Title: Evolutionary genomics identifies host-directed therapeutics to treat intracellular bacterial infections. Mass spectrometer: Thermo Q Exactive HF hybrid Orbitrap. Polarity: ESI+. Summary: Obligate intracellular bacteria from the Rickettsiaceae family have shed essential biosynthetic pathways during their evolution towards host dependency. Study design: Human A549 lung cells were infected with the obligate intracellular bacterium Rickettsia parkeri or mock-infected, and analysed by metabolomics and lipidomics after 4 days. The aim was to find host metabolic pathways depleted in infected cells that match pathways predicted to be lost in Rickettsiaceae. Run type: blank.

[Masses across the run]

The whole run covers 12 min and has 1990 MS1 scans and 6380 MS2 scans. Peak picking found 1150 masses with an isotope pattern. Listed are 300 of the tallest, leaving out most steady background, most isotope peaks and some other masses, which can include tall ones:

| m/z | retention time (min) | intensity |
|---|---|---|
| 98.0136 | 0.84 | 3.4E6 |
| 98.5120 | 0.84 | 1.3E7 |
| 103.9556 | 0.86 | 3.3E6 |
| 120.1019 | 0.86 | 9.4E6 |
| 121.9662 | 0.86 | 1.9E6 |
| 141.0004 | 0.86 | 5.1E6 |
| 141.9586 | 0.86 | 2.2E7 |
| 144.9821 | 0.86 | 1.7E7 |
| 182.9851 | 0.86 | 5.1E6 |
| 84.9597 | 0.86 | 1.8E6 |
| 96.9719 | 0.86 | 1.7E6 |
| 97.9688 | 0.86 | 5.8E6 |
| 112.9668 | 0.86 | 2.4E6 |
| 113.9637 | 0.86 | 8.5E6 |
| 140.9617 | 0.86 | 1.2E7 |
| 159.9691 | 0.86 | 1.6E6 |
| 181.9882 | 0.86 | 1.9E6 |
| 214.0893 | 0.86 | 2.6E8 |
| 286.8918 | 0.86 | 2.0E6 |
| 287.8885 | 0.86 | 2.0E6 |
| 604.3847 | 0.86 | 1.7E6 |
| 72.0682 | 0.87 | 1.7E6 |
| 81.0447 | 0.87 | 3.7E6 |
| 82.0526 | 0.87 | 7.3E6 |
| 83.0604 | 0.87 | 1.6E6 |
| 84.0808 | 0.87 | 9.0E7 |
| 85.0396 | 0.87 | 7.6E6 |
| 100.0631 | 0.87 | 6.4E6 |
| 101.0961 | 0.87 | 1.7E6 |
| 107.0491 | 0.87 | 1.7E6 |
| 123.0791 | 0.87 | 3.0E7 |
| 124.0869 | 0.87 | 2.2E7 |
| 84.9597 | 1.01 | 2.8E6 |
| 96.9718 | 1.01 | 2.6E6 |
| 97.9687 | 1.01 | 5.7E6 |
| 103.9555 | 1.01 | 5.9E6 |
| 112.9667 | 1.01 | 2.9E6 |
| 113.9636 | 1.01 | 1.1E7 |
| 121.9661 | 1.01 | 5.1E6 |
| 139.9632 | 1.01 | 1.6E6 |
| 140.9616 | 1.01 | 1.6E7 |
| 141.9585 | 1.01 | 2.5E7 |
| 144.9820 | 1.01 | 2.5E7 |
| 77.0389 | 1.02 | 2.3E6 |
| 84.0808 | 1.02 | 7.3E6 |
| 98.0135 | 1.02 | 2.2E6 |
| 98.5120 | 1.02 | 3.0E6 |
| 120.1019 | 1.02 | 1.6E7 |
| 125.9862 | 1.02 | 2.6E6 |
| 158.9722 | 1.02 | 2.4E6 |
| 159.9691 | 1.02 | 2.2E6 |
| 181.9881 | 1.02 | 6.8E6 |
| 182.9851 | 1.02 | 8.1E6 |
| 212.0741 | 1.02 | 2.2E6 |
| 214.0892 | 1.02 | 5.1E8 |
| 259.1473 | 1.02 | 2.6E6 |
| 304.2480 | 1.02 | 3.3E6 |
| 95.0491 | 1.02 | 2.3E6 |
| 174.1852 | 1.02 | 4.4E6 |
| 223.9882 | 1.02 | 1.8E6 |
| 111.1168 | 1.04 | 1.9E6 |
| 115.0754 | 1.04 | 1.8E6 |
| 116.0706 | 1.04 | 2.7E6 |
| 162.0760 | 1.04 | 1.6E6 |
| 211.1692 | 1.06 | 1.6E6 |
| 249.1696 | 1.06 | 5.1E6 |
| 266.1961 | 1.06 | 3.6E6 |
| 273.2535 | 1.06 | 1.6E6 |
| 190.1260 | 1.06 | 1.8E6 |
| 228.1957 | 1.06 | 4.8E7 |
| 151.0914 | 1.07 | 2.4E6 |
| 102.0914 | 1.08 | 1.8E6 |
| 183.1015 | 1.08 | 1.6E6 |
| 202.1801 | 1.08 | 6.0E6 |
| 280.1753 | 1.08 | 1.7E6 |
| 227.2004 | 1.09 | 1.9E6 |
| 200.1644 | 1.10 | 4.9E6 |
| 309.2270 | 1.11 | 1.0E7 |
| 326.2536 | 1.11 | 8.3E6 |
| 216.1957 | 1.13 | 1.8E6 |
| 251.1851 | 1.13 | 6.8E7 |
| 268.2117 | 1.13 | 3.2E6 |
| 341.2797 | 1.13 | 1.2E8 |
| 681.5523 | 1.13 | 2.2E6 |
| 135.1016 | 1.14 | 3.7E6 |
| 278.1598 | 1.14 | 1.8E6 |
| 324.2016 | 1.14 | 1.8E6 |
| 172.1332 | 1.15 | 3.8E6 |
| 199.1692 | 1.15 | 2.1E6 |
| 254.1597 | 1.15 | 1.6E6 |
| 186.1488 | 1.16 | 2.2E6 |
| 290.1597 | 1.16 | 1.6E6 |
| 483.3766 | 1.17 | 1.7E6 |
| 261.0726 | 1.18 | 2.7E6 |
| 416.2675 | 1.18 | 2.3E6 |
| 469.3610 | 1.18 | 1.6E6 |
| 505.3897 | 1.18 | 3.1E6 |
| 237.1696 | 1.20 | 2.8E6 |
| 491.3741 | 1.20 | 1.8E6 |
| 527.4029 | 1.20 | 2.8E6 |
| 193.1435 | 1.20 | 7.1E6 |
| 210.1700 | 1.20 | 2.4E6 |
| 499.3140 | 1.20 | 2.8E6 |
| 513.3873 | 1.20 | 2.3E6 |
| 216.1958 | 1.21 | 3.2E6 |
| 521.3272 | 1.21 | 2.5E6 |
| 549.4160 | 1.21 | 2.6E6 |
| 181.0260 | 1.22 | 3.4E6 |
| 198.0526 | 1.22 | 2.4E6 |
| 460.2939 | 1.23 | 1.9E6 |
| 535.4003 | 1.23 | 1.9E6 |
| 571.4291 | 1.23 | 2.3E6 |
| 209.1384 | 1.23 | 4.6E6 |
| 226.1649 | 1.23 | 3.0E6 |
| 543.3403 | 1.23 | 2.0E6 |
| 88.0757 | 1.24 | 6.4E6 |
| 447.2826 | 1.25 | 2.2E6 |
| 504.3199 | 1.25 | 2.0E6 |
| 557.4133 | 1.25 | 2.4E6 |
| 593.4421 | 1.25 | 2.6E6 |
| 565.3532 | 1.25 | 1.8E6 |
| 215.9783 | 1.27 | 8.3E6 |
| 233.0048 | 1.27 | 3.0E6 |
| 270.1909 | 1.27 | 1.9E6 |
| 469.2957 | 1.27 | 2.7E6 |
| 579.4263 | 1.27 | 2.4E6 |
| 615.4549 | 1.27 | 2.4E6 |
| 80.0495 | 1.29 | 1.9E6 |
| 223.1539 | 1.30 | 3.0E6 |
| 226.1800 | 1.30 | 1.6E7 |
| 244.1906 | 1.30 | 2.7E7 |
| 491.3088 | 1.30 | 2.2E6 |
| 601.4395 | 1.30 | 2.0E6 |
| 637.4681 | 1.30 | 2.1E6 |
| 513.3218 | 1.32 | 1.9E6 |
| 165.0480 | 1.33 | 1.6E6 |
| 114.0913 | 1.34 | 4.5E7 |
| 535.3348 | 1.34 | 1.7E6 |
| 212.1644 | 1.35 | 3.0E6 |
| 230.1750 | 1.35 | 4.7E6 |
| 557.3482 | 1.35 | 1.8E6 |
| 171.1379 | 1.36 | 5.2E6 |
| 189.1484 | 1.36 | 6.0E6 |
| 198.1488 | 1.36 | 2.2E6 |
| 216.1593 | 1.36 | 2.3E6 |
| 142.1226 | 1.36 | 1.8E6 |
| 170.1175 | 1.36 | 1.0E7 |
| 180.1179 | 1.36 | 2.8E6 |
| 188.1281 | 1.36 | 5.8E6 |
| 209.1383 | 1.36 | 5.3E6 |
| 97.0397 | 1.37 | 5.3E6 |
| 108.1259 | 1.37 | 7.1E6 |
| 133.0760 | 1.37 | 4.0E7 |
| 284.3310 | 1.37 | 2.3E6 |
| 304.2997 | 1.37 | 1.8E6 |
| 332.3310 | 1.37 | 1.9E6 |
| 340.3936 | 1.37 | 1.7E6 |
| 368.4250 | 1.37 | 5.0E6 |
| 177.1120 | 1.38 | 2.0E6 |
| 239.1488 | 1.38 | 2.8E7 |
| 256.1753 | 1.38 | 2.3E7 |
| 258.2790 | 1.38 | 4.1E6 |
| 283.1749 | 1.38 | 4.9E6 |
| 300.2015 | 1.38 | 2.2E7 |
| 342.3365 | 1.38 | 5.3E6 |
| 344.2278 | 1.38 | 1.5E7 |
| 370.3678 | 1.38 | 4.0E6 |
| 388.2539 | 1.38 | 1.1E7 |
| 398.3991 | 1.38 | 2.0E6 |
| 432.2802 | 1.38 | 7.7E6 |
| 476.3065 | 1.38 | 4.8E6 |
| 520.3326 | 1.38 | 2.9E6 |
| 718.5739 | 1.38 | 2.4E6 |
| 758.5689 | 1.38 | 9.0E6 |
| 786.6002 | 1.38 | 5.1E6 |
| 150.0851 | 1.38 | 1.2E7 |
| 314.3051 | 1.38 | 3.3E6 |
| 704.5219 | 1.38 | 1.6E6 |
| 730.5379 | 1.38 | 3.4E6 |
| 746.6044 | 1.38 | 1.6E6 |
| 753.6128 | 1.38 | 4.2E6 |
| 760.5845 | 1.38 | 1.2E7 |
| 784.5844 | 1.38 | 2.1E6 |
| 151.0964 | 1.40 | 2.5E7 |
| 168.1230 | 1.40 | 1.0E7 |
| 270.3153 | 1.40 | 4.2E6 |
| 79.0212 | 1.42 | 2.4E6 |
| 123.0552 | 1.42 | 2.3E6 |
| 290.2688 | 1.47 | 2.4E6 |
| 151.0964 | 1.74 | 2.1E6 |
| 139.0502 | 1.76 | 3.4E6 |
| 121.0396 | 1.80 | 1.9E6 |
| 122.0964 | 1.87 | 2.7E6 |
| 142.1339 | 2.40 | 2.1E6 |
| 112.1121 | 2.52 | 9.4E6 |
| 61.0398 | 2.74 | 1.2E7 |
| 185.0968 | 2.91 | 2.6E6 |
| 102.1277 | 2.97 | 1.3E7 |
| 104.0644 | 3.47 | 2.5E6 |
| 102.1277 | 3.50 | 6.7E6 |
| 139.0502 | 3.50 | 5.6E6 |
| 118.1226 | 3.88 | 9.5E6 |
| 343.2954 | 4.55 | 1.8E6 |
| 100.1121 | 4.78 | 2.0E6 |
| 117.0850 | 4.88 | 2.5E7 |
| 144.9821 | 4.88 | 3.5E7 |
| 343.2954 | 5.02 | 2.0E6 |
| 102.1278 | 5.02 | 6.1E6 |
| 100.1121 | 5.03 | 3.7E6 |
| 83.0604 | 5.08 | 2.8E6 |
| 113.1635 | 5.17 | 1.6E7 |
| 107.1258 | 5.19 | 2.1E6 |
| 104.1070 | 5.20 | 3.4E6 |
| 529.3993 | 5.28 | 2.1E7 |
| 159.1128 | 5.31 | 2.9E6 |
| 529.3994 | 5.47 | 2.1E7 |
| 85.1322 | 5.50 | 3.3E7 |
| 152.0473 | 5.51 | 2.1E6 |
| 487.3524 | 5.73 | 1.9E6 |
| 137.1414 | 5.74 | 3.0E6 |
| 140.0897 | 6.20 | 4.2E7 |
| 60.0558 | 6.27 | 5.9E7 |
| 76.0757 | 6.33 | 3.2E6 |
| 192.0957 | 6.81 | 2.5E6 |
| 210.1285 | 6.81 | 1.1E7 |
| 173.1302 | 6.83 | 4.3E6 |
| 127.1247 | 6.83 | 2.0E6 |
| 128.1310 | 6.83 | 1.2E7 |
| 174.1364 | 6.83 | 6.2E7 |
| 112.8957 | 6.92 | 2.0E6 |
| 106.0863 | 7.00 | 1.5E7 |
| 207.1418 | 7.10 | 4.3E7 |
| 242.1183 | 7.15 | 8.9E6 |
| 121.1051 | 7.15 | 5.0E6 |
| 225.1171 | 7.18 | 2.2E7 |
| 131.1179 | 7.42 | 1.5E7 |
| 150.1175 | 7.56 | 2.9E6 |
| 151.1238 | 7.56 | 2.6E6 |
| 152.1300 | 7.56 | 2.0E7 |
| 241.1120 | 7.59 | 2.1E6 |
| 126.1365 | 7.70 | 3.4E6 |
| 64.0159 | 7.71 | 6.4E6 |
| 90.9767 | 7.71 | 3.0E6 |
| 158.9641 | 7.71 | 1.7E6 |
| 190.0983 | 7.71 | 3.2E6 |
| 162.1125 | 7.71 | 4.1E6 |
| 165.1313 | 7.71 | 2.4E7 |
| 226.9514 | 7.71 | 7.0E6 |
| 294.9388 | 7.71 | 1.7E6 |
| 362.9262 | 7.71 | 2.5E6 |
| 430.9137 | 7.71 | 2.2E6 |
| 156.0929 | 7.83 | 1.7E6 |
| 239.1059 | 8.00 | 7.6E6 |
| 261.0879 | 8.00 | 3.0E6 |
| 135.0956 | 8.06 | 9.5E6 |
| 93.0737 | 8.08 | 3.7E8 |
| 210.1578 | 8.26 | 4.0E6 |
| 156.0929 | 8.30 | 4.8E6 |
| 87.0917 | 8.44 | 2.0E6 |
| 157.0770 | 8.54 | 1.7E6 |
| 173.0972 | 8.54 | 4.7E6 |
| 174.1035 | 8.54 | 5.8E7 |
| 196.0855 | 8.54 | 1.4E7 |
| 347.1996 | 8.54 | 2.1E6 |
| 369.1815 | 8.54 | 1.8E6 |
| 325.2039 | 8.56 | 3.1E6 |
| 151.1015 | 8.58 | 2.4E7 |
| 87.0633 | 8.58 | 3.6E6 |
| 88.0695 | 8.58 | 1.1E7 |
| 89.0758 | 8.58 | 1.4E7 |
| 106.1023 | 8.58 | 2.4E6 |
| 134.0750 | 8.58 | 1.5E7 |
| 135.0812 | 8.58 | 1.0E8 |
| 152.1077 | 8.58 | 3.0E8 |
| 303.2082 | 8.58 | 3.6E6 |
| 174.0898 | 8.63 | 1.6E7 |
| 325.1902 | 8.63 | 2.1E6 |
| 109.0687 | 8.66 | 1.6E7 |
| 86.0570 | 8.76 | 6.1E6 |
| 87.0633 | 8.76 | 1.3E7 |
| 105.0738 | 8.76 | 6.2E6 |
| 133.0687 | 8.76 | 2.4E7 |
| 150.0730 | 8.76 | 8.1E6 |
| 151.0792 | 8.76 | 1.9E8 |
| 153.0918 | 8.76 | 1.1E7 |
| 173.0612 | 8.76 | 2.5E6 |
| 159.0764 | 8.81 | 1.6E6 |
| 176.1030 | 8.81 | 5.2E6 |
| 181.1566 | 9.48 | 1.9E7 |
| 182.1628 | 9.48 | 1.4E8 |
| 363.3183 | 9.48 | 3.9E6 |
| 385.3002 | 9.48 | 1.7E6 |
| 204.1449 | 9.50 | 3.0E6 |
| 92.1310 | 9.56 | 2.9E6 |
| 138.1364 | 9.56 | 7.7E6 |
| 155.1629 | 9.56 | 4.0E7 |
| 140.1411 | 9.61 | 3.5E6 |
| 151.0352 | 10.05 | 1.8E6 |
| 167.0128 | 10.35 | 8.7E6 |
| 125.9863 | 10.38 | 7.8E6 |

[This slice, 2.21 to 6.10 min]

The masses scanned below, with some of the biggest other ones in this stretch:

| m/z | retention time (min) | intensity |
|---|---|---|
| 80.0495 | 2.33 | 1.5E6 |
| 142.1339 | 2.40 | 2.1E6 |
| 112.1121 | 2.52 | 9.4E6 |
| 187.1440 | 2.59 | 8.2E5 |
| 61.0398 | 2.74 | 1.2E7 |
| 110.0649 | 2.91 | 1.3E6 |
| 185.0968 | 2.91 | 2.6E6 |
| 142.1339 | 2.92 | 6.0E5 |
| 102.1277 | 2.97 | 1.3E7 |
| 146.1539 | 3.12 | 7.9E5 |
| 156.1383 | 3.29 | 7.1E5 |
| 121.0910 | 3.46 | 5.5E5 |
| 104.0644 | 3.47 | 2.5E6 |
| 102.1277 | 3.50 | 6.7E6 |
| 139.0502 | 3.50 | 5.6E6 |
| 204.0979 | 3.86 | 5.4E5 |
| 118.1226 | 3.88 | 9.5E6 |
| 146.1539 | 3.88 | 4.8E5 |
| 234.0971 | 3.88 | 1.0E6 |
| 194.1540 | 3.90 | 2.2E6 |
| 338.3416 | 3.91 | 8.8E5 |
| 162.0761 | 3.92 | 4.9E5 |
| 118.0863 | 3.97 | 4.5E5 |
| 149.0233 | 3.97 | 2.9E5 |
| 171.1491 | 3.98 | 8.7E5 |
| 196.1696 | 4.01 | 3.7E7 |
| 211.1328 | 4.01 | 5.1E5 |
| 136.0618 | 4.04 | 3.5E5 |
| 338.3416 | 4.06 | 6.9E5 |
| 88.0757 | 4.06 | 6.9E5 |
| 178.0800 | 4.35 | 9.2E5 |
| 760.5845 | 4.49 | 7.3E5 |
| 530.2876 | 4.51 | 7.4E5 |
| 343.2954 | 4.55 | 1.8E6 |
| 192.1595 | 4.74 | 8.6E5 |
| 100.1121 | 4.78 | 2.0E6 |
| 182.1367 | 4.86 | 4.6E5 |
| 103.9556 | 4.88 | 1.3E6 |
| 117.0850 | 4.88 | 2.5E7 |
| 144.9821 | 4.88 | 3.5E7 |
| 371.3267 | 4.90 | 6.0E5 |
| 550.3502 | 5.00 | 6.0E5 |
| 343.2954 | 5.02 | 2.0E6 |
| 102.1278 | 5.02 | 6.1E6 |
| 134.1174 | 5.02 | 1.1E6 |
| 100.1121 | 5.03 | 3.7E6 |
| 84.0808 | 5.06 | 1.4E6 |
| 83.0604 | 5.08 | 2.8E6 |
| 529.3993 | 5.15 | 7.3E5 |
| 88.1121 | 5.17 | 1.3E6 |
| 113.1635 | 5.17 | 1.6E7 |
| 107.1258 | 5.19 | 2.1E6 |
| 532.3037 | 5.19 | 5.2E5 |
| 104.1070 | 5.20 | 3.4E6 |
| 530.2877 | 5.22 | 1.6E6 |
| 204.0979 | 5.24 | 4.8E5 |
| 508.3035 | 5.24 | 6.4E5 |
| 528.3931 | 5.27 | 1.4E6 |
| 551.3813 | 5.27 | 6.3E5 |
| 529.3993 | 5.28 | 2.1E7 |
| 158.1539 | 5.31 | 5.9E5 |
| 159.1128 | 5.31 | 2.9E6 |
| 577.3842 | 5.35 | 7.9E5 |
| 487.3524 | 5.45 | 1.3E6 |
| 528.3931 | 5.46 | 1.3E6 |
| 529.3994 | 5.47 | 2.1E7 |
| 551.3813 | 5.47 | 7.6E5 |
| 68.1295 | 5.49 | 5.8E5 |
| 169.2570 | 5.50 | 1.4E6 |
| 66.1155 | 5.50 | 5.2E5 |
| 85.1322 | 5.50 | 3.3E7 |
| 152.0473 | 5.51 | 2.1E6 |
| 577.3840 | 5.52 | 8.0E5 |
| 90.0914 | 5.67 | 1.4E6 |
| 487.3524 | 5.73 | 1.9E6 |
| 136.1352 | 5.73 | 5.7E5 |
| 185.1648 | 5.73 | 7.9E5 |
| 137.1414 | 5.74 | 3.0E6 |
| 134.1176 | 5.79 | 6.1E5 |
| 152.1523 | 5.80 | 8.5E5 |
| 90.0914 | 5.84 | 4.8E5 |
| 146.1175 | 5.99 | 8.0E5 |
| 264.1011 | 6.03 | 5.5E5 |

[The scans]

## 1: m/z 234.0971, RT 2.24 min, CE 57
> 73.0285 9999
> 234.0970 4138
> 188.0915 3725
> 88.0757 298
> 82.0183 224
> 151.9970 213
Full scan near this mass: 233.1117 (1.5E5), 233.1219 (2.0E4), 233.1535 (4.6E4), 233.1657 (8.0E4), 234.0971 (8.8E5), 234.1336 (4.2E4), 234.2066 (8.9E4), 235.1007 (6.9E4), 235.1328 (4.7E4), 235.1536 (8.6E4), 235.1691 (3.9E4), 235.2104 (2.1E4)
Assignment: Ion formula C9H16NO6+; adduct and structure open. (p = 0.98).
Assigned peaks: 73.0285 C3H5O2+; 188.0915 C8H14NO4+ (CH2O2 lost); 234.0970 precursor

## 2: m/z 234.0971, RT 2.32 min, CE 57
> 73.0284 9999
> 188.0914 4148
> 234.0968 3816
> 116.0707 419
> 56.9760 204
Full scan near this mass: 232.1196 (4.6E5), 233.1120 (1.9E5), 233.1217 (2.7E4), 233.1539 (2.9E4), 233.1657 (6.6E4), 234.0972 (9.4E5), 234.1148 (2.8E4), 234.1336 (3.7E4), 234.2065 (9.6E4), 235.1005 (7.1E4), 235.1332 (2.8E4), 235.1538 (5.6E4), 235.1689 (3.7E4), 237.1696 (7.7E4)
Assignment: Ion formula C9H16NO6+; adduct and structure open. (p = 0.99). Likely class: Carboxylic acids and derivatives.
Assigned peaks: 73.0284 C3H5O2+; 116.0707 C5H10NO2+; 188.0914 C8H14NO4+ (CH2O2 lost); 234.0968 precursor
Candidates for C9H15NO6 [M+H]+, with the chance of each: 2-[bis(2-formyloxyethyl)amino]ethyl formate, O=COCCN(CCOC=O)CCOC=O, p=0.42; 3-[bis(2-formyloxyethyl)amino]propanoic acid, O=COCCN(CCOC=O)CCC(=O)O, p=0.05; 3-[bis(2-carboxyethyl)amino]propanoic acid, O=C(O)CCN(CCC(=O)O)CCC(=O)O, p=0.04; not listed, p=0.49

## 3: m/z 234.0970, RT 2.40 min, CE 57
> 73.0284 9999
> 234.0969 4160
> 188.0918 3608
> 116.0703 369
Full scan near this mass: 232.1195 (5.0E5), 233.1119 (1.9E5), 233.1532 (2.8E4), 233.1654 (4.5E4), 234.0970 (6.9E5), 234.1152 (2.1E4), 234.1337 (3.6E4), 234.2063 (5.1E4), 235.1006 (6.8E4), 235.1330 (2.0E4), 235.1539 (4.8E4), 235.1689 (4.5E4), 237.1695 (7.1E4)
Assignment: Ion formula C9H16NO6+; adduct and structure open. (p = 0.99). Likely class: Carboxylic acids and derivatives.
Assigned peaks: 73.0284 C3H5O2+; 188.0918 C8H14NO4+ (CH2O2 lost); 234.0969 precursor
Candidates for C9H15NO6 [M+H]+, with the chance of each: 2-[bis(2-formyloxyethyl)amino]ethyl formate, O=COCCN(CCOC=O)CCOC=O, p=0.42; 3-[bis(2-formyloxyethyl)amino]propanoic acid, O=COCCN(CCOC=O)CCC(=O)O, p=0.05; 3-[bis(2-carboxyethyl)amino]propanoic acid, O=C(O)CCN(CCC(=O)O)CCC(=O)O, p=0.04; not listed, p=0.49

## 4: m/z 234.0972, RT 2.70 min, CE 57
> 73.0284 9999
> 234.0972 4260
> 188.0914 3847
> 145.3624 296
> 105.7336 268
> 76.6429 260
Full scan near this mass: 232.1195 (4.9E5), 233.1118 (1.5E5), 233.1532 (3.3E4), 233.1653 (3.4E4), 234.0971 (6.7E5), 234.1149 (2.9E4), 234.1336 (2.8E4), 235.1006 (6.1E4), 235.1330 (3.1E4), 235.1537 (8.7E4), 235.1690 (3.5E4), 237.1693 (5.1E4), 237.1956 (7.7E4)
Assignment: Likely formula C9H15NO6 ([M+H]+, ion C9H16NO6+). (p = 0.72). Likely class: Carboxylic acids and derivatives.
Assigned peaks: 73.0284 C3H5O2+; 188.0914 C8H14NO4+ (CH2O2 lost); 234.0972 precursor
Candidates for C9H15NO6 [M+H]+, with the chance of each: 2-[bis(2-formyloxyethyl)amino]ethyl formate, O=COCCN(CCOC=O)CCOC=O, p=0.07; 3-[bis(2-carboxyethyl)amino]propanoic acid, O=C(O)CCN(CCC(=O)O)CCC(=O)O, p=0.03; not listed, p=0.90

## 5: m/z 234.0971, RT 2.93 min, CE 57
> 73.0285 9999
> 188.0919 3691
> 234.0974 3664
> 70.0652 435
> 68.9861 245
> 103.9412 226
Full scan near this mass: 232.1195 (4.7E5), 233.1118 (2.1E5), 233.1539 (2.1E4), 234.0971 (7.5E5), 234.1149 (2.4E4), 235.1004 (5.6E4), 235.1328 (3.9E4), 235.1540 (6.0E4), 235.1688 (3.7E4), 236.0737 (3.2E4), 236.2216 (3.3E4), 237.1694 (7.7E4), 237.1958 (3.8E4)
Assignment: Ion formula C9H16NO6+; adduct and structure open. (p = 0.97).
Assigned peaks: 70.0652 C4H8N+; 73.0285 C3H5O2+; 188.0919 C8H14NO4+ (CH2O2 lost); 234.0974 precursor

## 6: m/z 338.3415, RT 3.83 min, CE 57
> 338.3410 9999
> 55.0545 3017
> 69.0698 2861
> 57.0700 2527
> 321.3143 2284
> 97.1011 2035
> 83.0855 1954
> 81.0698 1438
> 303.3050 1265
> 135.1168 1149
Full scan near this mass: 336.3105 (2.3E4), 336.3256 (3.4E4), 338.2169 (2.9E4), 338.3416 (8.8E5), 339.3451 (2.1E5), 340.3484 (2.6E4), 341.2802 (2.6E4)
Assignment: Ion formula C22H44NO+; adduct and structure open. (p = 1.00).
Assigned peaks: 55.0545 C4H7+; 57.0700 C4H9+; 69.0698 C5H9+; 81.0698 C6H9+; 83.0855 C6H11+; 97.1011 C7H13+; 135.1168 C10H15+; 303.3050 C22H39+ (H2O + NH3 lost); 321.3143 C22H41O+ (NH3 lost); 338.3410 precursor

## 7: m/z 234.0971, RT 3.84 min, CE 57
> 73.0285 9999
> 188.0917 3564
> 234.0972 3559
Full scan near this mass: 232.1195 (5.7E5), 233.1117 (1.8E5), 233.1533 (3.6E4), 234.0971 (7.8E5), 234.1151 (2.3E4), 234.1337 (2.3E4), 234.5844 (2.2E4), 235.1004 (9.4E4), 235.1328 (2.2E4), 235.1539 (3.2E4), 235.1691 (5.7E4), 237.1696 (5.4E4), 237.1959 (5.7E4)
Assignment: Ion formula C9H16NO6+; adduct and structure open. (p = 0.99). Likely class: Carboxylic acids and derivatives.
Assigned peaks: 73.0285 C3H5O2+; 188.0917 C8H14NO4+ (CH2O2 lost); 234.0972 precursor
Candidates for C9H15NO6 [M+H]+, with the chance of each: 2-[bis(2-formyloxyethyl)amino]ethyl formate, O=COCCN(CCOC=O)CCOC=O, p=0.42; 3-[bis(2-formyloxyethyl)amino]propanoic acid, O=COCCN(CCOC=O)CCC(=O)O, p=0.05; 3-[bis(2-carboxyethyl)amino]propanoic acid, O=C(O)CCN(CCC(=O)O)CCC(=O)O, p=0.04; not listed, p=0.49

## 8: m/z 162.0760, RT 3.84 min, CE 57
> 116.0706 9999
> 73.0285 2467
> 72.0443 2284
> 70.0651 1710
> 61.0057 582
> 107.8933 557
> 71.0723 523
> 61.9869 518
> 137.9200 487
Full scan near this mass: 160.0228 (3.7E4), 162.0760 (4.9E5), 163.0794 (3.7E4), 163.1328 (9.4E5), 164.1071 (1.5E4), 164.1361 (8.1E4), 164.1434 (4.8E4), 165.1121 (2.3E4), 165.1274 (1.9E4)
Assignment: Likely formula C6H11NO4 ([M+H]+, ion C6H12NO4+). (p = 0.89).
Assigned peaks: 70.0651 C4H8N+ (C2H4O4 lost); 72.0443 C3H6NO+ (C3H6O3 lost); 73.0285 C3H5O2+ (C3H7NO2 lost); 116.0706 C5H10NO2+ (CH2O2 lost)

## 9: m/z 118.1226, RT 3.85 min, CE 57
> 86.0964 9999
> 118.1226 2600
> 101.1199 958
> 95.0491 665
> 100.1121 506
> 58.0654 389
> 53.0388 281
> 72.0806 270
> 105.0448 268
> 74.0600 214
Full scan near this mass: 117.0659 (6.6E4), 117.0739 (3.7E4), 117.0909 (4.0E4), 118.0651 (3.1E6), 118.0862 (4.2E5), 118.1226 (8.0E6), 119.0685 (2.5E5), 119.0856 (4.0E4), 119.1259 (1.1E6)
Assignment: Ion formula C6H16NO+; adduct and structure open. (p = 1.00).
Assigned peaks: 86.0964 C5H12N+ (CH4O lost); 100.1121 C6H14N+ (H2O lost); 118.1226 precursor
Candidates for C6H15NO [M+H]+, with the chance of each: N,N-diethylethanamine oxide, CC[N+]([O-])(CC)CC, p=0.11; not listed, p=0.89

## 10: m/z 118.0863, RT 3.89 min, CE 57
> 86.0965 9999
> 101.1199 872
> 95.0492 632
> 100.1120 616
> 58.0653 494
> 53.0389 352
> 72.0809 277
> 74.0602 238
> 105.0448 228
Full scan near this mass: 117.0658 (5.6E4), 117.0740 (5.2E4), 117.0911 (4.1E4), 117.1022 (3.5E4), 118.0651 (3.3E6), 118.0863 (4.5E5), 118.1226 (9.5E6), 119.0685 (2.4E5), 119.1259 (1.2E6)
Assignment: Ion formula C5H12NO2+; adduct and structure open. The spectrum may be mixed.

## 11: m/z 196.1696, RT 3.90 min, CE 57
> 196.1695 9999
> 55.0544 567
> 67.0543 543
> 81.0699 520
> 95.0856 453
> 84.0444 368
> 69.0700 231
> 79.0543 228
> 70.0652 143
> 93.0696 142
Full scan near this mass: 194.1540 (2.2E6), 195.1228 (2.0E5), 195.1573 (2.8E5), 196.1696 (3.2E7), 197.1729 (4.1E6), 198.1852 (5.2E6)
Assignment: Likely formula C12H21NO ([M+H]+, ion C12H22NO+). (p = 0.75).
Assigned peaks: 55.0544 C4H7+; 67.0543 C5H7+; 69.0700 C5H9+; 70.0652 C4H8N+; 79.0543 C6H7+; 81.0699 C6H9+; 84.0444 C4H6NO+; 93.0696 C7H9+; 95.0856 C7H11+; 196.1695 precursor
Candidates for C12H21NO [M+H]+, with the chance of each: 5-[(E)-oct-1-enyl]pyrrolidin-2-one, CCCCCCC=CC1CCC(=O)N1, p=0.17; not listed, p=0.83

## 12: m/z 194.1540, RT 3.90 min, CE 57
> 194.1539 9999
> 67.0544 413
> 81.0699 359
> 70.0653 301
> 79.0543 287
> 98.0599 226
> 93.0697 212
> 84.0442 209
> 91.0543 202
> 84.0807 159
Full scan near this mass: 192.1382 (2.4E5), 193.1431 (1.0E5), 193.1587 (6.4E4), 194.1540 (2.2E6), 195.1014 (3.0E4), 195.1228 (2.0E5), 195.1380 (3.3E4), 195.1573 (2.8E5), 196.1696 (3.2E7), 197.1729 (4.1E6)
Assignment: Likely formula C12H19NO ([M+H]+, ion C12H20NO+). (p = 0.86).
Assigned peaks: 67.0544 C5H7+; 70.0653 C4H8N+; 79.0543 C6H7+; 81.0699 C6H9+; 84.0442 C4H6NO+; 84.0807 C5H10N+; 91.0543 C7H7+; 93.0697 C7H9+; 98.0599 C5H8NO+ (C7H12 lost); 194.1539 precursor
Candidates for C12H19NO [M+H]+, with the chance of each: 1-azatricyclo[7.3.1.05,13]tridecan-2-one, O=C1CCC2CCCC3CCCN1C32, p=0.15; 4-methyl-9-azatricyclo[7.3.0.03,5]dodecan-8-one, CC1C2CCC(=O)N3CCCC3CC12, p=0.06; C=CCC1CCCC(=O)N2CCCC12, p=0.05; not listed, p=0.74

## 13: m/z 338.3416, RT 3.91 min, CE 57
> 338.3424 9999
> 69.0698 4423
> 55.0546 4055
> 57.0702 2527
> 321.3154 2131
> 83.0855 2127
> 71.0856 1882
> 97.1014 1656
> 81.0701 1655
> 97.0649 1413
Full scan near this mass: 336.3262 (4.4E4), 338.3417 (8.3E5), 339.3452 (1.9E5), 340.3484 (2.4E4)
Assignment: Ion formula C22H44NO+; adduct and structure open. (p = 1.00).
Assigned peaks: 55.0546 C4H7+; 57.0702 C4H9+; 69.0698 C5H9+; 71.0856 C5H11+; 81.0701 C6H9+; 83.0855 C6H11+; 97.0649 C6H9O+; 97.1014 C7H13+; 321.3154 C22H41O+ (NH3 lost); 338.3424 precursor

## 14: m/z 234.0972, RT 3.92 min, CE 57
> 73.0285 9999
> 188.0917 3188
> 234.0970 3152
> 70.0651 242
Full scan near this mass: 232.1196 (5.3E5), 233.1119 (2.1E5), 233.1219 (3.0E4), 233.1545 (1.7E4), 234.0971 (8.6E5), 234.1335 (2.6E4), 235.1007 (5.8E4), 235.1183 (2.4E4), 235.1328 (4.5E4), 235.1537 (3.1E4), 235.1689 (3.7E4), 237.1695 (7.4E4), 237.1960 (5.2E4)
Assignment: Ion formula C9H16NO6+; adduct and structure open. (p = 0.97).
Assigned peaks: 73.0285 C3H5O2+; 188.0917 C8H14NO4+ (CH2O2 lost); 234.0970 precursor

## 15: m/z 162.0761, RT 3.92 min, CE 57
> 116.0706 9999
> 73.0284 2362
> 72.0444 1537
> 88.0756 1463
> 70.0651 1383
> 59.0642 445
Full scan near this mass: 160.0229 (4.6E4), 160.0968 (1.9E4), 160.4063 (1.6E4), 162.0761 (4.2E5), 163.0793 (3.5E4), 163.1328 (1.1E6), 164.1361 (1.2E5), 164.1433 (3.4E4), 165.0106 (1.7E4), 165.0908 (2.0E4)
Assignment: Likely formula C6H11NO4 ([M+H]+, ion C6H12NO4+). (p = 0.90). Likely class: Carboxylic acids and derivatives.
Assigned peaks: 70.0651 C4H8N+ (C2H4O4 lost); 72.0444 C3H6NO+ (C3H6O3 lost); 73.0284 C3H5O2+ (C3H7NO2 lost); 88.0756 C4H10NO+ (C2H2O3 lost); 116.0706 C5H10NO2+ (CH2O2 lost)

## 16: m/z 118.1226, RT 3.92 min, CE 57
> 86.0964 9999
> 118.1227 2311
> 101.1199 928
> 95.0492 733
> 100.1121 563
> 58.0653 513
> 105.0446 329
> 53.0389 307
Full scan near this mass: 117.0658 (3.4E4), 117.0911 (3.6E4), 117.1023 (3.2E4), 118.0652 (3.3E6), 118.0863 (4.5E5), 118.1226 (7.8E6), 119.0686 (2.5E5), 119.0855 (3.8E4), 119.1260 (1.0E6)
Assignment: Ion formula C6H16NO+; adduct and structure open. (p = 1.00).
Assigned peaks: 58.0653 C3H8N+ (C3H8O lost); 86.0964 C5H12N+ (CH4O lost); 100.1121 C6H14N+ (H2O lost); 118.1227 precursor
Candidates for C6H15NO [M+H]+, with the chance of each: N,N-diethylethanamine oxide, CC[N+]([O-])(CC)CC, p=0.11; not listed, p=0.89

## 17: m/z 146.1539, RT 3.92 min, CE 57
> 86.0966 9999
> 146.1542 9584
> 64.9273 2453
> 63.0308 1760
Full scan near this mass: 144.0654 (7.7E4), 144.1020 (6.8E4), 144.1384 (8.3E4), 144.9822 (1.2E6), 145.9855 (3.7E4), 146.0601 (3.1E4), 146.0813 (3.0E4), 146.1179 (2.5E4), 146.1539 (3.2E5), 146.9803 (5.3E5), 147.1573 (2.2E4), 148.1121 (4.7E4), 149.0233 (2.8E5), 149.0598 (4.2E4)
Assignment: Likely formula C8H19NO ([M+H]+, ion C8H20NO+). (p = 0.83). Likely class: Organonitrogen compounds.
Assigned peaks: 86.0966 C5H12N+ (C3H8O lost); 146.1542 precursor

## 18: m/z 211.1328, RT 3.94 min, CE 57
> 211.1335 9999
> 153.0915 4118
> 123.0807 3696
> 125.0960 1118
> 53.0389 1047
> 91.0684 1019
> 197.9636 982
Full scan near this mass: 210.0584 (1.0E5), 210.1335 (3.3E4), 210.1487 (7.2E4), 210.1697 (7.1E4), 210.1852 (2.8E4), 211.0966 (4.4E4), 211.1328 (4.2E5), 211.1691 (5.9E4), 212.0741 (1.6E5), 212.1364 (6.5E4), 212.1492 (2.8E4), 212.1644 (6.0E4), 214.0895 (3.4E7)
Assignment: Ion formula C12H19O3+; adduct and structure open. (p = 0.99).
Assigned peaks: 53.0389 C4H5+; 123.0807 C8H11O+ (C4H8O2 lost); 125.0960 C8H13O+ (C4H6O2 lost); 153.0915 C9H13O2+ (C3H6O lost); 211.1335 precursor

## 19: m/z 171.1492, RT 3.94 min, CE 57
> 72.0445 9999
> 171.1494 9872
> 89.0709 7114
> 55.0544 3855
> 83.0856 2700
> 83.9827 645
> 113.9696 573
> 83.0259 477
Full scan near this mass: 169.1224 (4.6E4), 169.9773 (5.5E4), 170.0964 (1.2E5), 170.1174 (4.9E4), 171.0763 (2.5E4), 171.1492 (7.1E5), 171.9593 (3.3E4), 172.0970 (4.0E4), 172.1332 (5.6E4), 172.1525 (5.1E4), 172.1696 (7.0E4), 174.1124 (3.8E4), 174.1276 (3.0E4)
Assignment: Likely formula C9H18N2O ([M+H]+, ion C9H19N2O+). (p = 0.89).
Assigned peaks: 55.0544 C4H7+; 72.0445 C3H6NO+ (C6H13N lost); 83.0856 C6H11+ (C3H8N2O lost); 89.0709 C3H9N2O+ (C6H10 lost); 171.1494 precursor
Candidates for C9H18N2O [M+H]+, with the chance of each: 3-Cyclohexyl-1,1-dimethylurea, CN(C)C(=O)NC1CCCCC1, p=0.28; not listed, p=0.72

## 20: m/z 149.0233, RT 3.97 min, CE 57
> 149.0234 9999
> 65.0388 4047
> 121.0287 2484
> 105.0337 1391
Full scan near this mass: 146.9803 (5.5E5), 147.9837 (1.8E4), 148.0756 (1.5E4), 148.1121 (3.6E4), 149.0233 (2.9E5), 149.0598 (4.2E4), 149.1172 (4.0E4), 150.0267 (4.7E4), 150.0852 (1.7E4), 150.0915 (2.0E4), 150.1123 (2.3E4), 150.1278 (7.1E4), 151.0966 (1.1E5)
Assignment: Ion formula C8H5O3+; adduct and structure open. Possibly formed in the source. (p = 1.00).
Assigned peaks: 65.0388 C5H5+ (C3O3 lost); 105.0337 C7H5O+ (CO2 lost); 121.0287 C7H5O2+ (CO lost); 149.0234 precursor

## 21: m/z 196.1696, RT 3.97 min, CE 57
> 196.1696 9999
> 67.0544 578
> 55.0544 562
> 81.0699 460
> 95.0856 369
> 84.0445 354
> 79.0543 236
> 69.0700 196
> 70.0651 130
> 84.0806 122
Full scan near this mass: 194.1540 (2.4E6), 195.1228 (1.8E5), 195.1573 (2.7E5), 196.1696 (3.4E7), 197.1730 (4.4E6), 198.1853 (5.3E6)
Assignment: Likely formula C12H21NO ([M+H]+, ion C12H22NO+). (p = 0.75).
Assigned peaks: 55.0544 C4H7+; 67.0544 C5H7+; 69.0700 C5H9+; 70.0651 C4H8N+; 79.0543 C6H7+; 81.0699 C6H9+; 84.0445 C4H6NO+; 84.0806 C5H10N+; 95.0856 C7H11+; 196.1696 precursor
Candidates for C12H21NO [M+H]+, with the chance of each: 5-[(E)-oct-1-enyl]pyrrolidin-2-one, CCCCCCC=CC1CCC(=O)N1, p=0.16; not listed, p=0.84

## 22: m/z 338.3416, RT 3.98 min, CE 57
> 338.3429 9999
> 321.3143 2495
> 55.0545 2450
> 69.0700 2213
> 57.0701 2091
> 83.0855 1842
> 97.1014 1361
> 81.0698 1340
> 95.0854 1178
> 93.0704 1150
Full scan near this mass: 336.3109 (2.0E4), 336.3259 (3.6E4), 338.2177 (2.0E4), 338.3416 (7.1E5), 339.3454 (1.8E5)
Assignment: Ion formula C22H44NO+; adduct and structure open. (p = 1.00).
Assigned peaks: 55.0545 C4H7+; 57.0701 C4H9+; 69.0700 C5H9+; 81.0698 C6H9+; 83.0855 C6H11+; 93.0704 C7H9+; 95.0854 C7H11+; 97.1014 C7H13+; 321.3143 C22H41O+ (NH3 lost); 338.3429 precursor

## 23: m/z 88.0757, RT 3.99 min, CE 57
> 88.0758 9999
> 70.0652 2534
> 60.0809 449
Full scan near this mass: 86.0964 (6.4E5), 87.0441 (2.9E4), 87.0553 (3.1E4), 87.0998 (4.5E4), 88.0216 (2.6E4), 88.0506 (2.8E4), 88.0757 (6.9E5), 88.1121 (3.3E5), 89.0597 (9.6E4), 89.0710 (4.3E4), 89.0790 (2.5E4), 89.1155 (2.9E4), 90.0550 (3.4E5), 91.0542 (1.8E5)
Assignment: Likely formula C4H9NO ([M+H]+, ion C4H10NO+). (p = 0.96).
Assigned peaks: 60.0809 C3H10N+ (CO lost); 70.0652 C4H8N+ (H2O lost); 88.0758 precursor
Candidates for C4H9NO [M+H]+, with the chance of each: 2-(1-Aziridinyl)ethanol, OCCN1CC1, p=0.06; Isobutyramide, CC(C)C(N)=O, p=0.06; Dimethylacetamide, CC(=O)N(C)C, p=0.03; not listed, p=0.85

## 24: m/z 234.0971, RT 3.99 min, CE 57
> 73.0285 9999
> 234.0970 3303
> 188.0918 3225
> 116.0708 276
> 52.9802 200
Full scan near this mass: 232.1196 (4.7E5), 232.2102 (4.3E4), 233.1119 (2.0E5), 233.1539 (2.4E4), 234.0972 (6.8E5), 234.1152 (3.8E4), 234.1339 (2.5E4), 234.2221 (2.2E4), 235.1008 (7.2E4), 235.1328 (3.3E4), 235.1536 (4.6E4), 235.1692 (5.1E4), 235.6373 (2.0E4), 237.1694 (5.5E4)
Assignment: Ion formula C9H16NO6+; adduct and structure open. (p = 0.99). Likely class: Carboxylic acids and derivatives.
Assigned peaks: 73.0285 C3H5O2+; 188.0918 C8H14NO4+ (CH2O2 lost); 234.0970 precursor
Candidates for C9H15NO6 [M+H]+, with the chance of each: 2-[bis(2-formyloxyethyl)amino]ethyl formate, O=COCCN(CCOC=O)CCOC=O, p=0.42; 3-[bis(2-formyloxyethyl)amino]propanoic acid, O=COCCN(CCOC=O)CCC(=O)O, p=0.05; 3-[bis(2-carboxyethyl)amino]propanoic acid, O=C(O)CCN(CCC(=O)O)CCC(=O)O, p=0.04; not listed, p=0.49

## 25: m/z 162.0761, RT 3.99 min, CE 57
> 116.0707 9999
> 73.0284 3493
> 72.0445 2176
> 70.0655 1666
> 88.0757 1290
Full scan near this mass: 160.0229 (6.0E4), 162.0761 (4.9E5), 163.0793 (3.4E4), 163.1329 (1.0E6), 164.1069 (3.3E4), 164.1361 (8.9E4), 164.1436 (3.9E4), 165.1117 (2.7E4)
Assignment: Likely formula C6H11NO4 ([M+H]+, ion C6H12NO4+). (p = 0.90).
Assigned peaks: 70.0655 C4H8N+ (C2H4O4 lost); 72.0445 C3H6NO+ (C3H6O3 lost); 73.0284 C3H5O2+ (C3H7NO2 lost); 88.0757 C4H10NO+ (C2H2O3 lost); 116.0707 C5H10NO2+ (CH2O2 lost)

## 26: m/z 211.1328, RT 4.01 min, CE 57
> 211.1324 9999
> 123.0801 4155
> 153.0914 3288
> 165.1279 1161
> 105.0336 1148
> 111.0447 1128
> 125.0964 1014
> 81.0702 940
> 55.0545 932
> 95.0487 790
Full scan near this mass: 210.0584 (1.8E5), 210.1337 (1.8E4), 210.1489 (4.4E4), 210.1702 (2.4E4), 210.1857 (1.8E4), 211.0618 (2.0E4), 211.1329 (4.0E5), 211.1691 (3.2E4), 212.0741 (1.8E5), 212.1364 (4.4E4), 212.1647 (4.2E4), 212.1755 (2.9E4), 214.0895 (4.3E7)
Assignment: Likely formula C12H18O3 ([M+H]+, ion C12H19O3+). (p = 0.83).
Assigned peaks: 55.0545 C4H7+; 81.0702 C6H9+; 95.0487 C6H7O+; 105.0336 C7H5O+; 111.0447 C6H7O2+; 123.0801 C8H11O+ (C4H8O2 lost); 125.0964 C8H13O+ (C4H6O2 lost); 153.0914 C9H13O2+ (C3H6O lost); 165.1279 C11H17O+ (CH2O2 lost); 211.1324 precursor

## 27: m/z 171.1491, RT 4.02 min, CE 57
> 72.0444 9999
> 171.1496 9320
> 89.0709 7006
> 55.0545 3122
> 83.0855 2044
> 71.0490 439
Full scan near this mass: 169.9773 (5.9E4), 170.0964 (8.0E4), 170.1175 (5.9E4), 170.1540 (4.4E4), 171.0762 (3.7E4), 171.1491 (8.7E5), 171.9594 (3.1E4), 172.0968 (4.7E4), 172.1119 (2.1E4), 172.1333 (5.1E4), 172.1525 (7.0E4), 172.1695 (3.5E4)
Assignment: Likely formula C9H18N2O ([M+H]+, ion C9H19N2O+). (p = 0.90).
Assigned peaks: 55.0545 C4H7+; 71.0490 C4H7O+; 72.0444 C3H6NO+ (C6H13N lost); 83.0855 C6H11+ (C3H8N2O lost); 89.0709 C3H9N2O+ (C6H10 lost); 171.1496 precursor
Candidates for C9H18N2O [M+H]+, with the chance of each: 3-Cyclohexyl-1,1-dimethylurea, CN(C)C(=O)NC1CCCCC1, p=0.28; not listed, p=0.72

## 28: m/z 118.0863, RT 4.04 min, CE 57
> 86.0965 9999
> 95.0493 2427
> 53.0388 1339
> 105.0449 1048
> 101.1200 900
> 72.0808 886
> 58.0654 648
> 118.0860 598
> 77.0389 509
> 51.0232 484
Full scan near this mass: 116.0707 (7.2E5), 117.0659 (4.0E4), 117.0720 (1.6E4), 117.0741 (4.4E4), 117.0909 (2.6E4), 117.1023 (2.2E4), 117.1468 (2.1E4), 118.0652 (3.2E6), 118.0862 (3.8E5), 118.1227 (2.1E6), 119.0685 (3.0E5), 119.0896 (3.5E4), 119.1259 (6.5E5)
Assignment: Ion formula C5H12NO2+; adduct and structure open. The spectrum may be mixed.

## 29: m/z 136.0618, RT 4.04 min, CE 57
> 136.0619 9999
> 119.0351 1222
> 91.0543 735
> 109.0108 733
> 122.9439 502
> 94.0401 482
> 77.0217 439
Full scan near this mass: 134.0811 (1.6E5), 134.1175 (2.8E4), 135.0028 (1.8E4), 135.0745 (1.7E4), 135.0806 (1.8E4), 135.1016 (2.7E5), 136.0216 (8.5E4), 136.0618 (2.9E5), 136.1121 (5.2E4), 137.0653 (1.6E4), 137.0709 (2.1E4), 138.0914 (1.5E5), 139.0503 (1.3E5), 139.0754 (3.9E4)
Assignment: Ion formula C5H6N5+; adduct and structure open.

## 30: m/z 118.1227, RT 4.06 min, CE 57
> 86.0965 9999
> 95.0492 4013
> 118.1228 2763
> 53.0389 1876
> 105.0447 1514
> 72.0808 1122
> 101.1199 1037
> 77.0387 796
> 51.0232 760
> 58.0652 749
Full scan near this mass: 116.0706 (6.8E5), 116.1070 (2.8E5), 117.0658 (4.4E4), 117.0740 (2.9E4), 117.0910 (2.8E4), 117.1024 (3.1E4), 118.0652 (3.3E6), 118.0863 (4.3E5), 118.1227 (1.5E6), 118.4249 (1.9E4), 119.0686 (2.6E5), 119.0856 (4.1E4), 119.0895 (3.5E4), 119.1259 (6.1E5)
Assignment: Neutral losses: CH4O to 86.0965. Fragments with one fitting formula: 86.0965 C5H12N+, 72.0808 C4H10N+, 58.0652 C3H8N+. No confident formula. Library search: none. The spectrum may be mixed.

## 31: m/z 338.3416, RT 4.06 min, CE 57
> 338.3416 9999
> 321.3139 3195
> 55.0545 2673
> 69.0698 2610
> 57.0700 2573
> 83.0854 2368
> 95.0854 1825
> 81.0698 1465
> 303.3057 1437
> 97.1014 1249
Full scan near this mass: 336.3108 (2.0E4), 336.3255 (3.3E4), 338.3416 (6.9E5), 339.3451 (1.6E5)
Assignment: Ion formula C22H44NO+; adduct and structure open. (p = 1.00).
Assigned peaks: 55.0545 C4H7+; 57.0700 C4H9+; 69.0698 C5H9+; 81.0698 C6H9+; 83.0854 C6H11+; 95.0854 C7H11+; 97.1014 C7H13+; 338.3416 precursor

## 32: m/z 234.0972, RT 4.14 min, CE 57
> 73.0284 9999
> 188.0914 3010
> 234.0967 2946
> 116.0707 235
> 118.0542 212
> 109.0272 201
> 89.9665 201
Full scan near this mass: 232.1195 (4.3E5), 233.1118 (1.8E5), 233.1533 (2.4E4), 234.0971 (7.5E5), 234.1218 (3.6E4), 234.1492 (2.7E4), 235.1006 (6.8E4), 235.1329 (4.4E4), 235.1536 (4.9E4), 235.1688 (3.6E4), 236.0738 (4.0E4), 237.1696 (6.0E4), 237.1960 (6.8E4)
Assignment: Ion formula C9H16NO6+; adduct and structure open. (p = 0.99).
Assigned peaks: 73.0284 C3H5O2+; 188.0914 C8H14NO4+ (CH2O2 lost); 234.0967 precursor
Candidates for C9H15NO6 [M+H]+, with the chance of each: 2-[bis(2-formyloxyethyl)amino]ethyl formate, O=COCCN(CCOC=O)CCOC=O, p=0.42; 3-[bis(2-formyloxyethyl)amino]propanoic acid, O=COCCN(CCOC=O)CCC(=O)O, p=0.05; 3-[bis(2-carboxyethyl)amino]propanoic acid, O=C(O)CCN(CCC(=O)O)CCC(=O)O, p=0.04; not listed, p=0.49

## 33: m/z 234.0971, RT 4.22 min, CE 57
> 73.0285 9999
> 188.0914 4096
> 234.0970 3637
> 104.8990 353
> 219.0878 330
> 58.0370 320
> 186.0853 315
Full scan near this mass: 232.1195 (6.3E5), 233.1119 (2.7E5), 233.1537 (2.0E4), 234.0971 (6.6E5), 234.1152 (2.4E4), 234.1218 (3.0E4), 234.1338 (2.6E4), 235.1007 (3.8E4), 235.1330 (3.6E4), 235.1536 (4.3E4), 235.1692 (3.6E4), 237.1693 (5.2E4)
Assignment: Ion formula C9H16NO6+; adduct and structure open. (p = 0.98).
Assigned peaks: 73.0285 C3H5O2+; 188.0914 C8H14NO4+ (CH2O2 lost); 234.0970 precursor

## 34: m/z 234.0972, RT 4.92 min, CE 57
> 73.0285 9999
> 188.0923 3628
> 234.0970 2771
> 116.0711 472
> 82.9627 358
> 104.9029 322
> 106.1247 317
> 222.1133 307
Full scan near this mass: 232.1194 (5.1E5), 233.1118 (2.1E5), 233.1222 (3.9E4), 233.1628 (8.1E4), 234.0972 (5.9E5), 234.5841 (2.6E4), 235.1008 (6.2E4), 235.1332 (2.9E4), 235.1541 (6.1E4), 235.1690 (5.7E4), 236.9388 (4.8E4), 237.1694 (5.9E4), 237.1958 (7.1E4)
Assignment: Ion formula C9H16NO6+; adduct and structure open. (p = 0.99). Likely class: Carboxylic acids and derivatives.
Assigned peaks: 73.0285 C3H5O2+; 116.0711 C5H10NO2+; 188.0923 C8H14NO4+ (CH2O2 lost); 234.0970 precursor
Candidates for C9H15NO6 [M+H]+, with the chance of each: 2-[bis(2-formyloxyethyl)amino]ethyl formate, O=COCCN(CCOC=O)CCOC=O, p=0.42; 3-[bis(2-formyloxyethyl)amino]propanoic acid, O=COCCN(CCOC=O)CCC(=O)O, p=0.05; 3-[bis(2-carboxyethyl)amino]propanoic acid, O=C(O)CCN(CCC(=O)O)CCC(=O)O, p=0.04; not listed, p=0.49

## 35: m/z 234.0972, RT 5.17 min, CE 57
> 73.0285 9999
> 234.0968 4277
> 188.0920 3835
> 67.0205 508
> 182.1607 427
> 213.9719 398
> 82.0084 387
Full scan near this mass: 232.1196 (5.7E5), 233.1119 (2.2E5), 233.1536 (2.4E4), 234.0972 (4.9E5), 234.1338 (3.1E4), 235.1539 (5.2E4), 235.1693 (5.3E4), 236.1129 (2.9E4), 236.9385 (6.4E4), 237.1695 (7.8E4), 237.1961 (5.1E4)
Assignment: Tentative composition C9H16NO6+. (p = 0.79).
Assigned peaks: 73.0285 C3H5O2+; 188.0920 C8H14NO4+ (CH2O2 lost); 234.0968 precursor

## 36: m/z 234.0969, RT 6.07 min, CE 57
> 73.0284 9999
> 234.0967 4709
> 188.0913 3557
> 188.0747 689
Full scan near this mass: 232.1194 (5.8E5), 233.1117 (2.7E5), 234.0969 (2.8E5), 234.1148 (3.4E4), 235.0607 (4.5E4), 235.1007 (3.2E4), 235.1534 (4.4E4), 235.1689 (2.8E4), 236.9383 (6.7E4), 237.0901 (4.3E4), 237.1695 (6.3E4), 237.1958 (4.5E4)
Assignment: Likely formula C9H15NO6 ([M+H]+, ion C9H16NO6+). (p = 0.74).
Assigned peaks: 73.0284 C3H5O2+; 188.0913 C8H14NO4+ (CH2O2 lost); 234.0967 precursor

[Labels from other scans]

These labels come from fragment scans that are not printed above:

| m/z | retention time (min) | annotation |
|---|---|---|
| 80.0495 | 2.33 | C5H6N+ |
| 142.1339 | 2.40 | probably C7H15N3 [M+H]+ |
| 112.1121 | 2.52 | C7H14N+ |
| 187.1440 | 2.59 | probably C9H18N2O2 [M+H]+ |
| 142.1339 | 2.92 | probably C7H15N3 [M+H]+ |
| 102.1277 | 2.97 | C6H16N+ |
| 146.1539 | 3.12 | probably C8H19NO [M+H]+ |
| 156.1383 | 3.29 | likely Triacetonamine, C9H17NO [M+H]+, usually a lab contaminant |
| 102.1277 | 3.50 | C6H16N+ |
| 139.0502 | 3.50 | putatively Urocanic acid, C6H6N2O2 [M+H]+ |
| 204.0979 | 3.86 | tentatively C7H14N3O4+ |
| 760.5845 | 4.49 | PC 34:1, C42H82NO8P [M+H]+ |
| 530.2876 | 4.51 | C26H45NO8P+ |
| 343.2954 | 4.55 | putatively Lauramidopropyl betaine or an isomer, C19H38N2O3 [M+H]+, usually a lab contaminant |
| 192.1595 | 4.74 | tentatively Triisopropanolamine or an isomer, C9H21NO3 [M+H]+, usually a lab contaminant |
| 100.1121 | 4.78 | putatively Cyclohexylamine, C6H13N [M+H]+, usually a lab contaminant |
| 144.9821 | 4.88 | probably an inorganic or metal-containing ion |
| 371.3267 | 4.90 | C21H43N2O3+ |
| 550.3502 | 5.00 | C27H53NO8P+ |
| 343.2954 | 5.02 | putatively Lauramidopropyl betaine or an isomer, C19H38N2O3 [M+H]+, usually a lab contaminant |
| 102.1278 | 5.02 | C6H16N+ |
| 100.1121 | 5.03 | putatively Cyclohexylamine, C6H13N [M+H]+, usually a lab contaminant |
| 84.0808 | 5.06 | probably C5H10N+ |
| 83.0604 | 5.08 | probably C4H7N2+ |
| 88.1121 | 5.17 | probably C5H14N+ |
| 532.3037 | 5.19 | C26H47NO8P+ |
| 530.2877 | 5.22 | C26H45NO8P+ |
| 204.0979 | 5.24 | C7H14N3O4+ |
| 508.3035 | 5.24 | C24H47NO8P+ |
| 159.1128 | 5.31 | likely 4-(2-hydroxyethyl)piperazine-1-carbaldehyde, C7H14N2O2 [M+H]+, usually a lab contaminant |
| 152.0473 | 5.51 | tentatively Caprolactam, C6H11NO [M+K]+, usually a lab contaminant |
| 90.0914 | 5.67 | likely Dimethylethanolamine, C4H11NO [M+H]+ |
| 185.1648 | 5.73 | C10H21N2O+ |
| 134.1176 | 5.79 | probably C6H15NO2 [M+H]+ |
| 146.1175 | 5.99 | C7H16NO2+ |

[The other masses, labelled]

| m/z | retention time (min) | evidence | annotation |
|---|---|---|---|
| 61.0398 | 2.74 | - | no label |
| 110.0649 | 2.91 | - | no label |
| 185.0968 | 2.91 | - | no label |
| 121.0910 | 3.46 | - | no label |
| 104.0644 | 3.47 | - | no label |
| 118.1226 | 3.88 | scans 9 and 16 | C6H16NO+ |
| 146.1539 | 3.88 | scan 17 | probably C8H19NO [M+H]+ |
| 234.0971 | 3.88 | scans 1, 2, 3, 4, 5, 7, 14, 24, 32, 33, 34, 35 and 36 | probably C9H15NO6 [M+H]+ |
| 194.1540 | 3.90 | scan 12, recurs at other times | probably C12H19NO [M+H]+ (perhaps background, or a peak's tail) |
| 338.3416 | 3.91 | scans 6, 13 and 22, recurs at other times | C22H44NO+ (perhaps background, or a peak's tail) |
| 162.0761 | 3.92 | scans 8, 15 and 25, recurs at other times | probably C6H11NO4 [M+H]+ (perhaps background, or a peak's tail) |
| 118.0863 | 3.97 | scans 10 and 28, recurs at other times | probably C5H12NO2+ (the spectrum may be mixed) (perhaps background, or a peak's tail) |
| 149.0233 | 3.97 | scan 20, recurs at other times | C8H5O3+ (perhaps background, or a peak's tail) |
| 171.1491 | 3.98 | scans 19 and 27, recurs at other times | probably C9H18N2O [M+H]+ (perhaps background, or a peak's tail) |
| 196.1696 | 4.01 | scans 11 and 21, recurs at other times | probably C12H21NO [M+H]+ (perhaps background, or a peak's tail) |
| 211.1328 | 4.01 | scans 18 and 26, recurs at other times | probably C12H18O3 [M+H]+ (perhaps background, or a peak's tail) |
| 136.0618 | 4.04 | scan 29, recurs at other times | probably C5H6N5+ (perhaps background, or a peak's tail) |
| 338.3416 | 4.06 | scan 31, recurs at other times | C22H44NO+ (perhaps background, or a peak's tail) |
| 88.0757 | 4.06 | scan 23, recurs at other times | probably C4H9NO [M+H]+ (perhaps background, or a peak's tail) |
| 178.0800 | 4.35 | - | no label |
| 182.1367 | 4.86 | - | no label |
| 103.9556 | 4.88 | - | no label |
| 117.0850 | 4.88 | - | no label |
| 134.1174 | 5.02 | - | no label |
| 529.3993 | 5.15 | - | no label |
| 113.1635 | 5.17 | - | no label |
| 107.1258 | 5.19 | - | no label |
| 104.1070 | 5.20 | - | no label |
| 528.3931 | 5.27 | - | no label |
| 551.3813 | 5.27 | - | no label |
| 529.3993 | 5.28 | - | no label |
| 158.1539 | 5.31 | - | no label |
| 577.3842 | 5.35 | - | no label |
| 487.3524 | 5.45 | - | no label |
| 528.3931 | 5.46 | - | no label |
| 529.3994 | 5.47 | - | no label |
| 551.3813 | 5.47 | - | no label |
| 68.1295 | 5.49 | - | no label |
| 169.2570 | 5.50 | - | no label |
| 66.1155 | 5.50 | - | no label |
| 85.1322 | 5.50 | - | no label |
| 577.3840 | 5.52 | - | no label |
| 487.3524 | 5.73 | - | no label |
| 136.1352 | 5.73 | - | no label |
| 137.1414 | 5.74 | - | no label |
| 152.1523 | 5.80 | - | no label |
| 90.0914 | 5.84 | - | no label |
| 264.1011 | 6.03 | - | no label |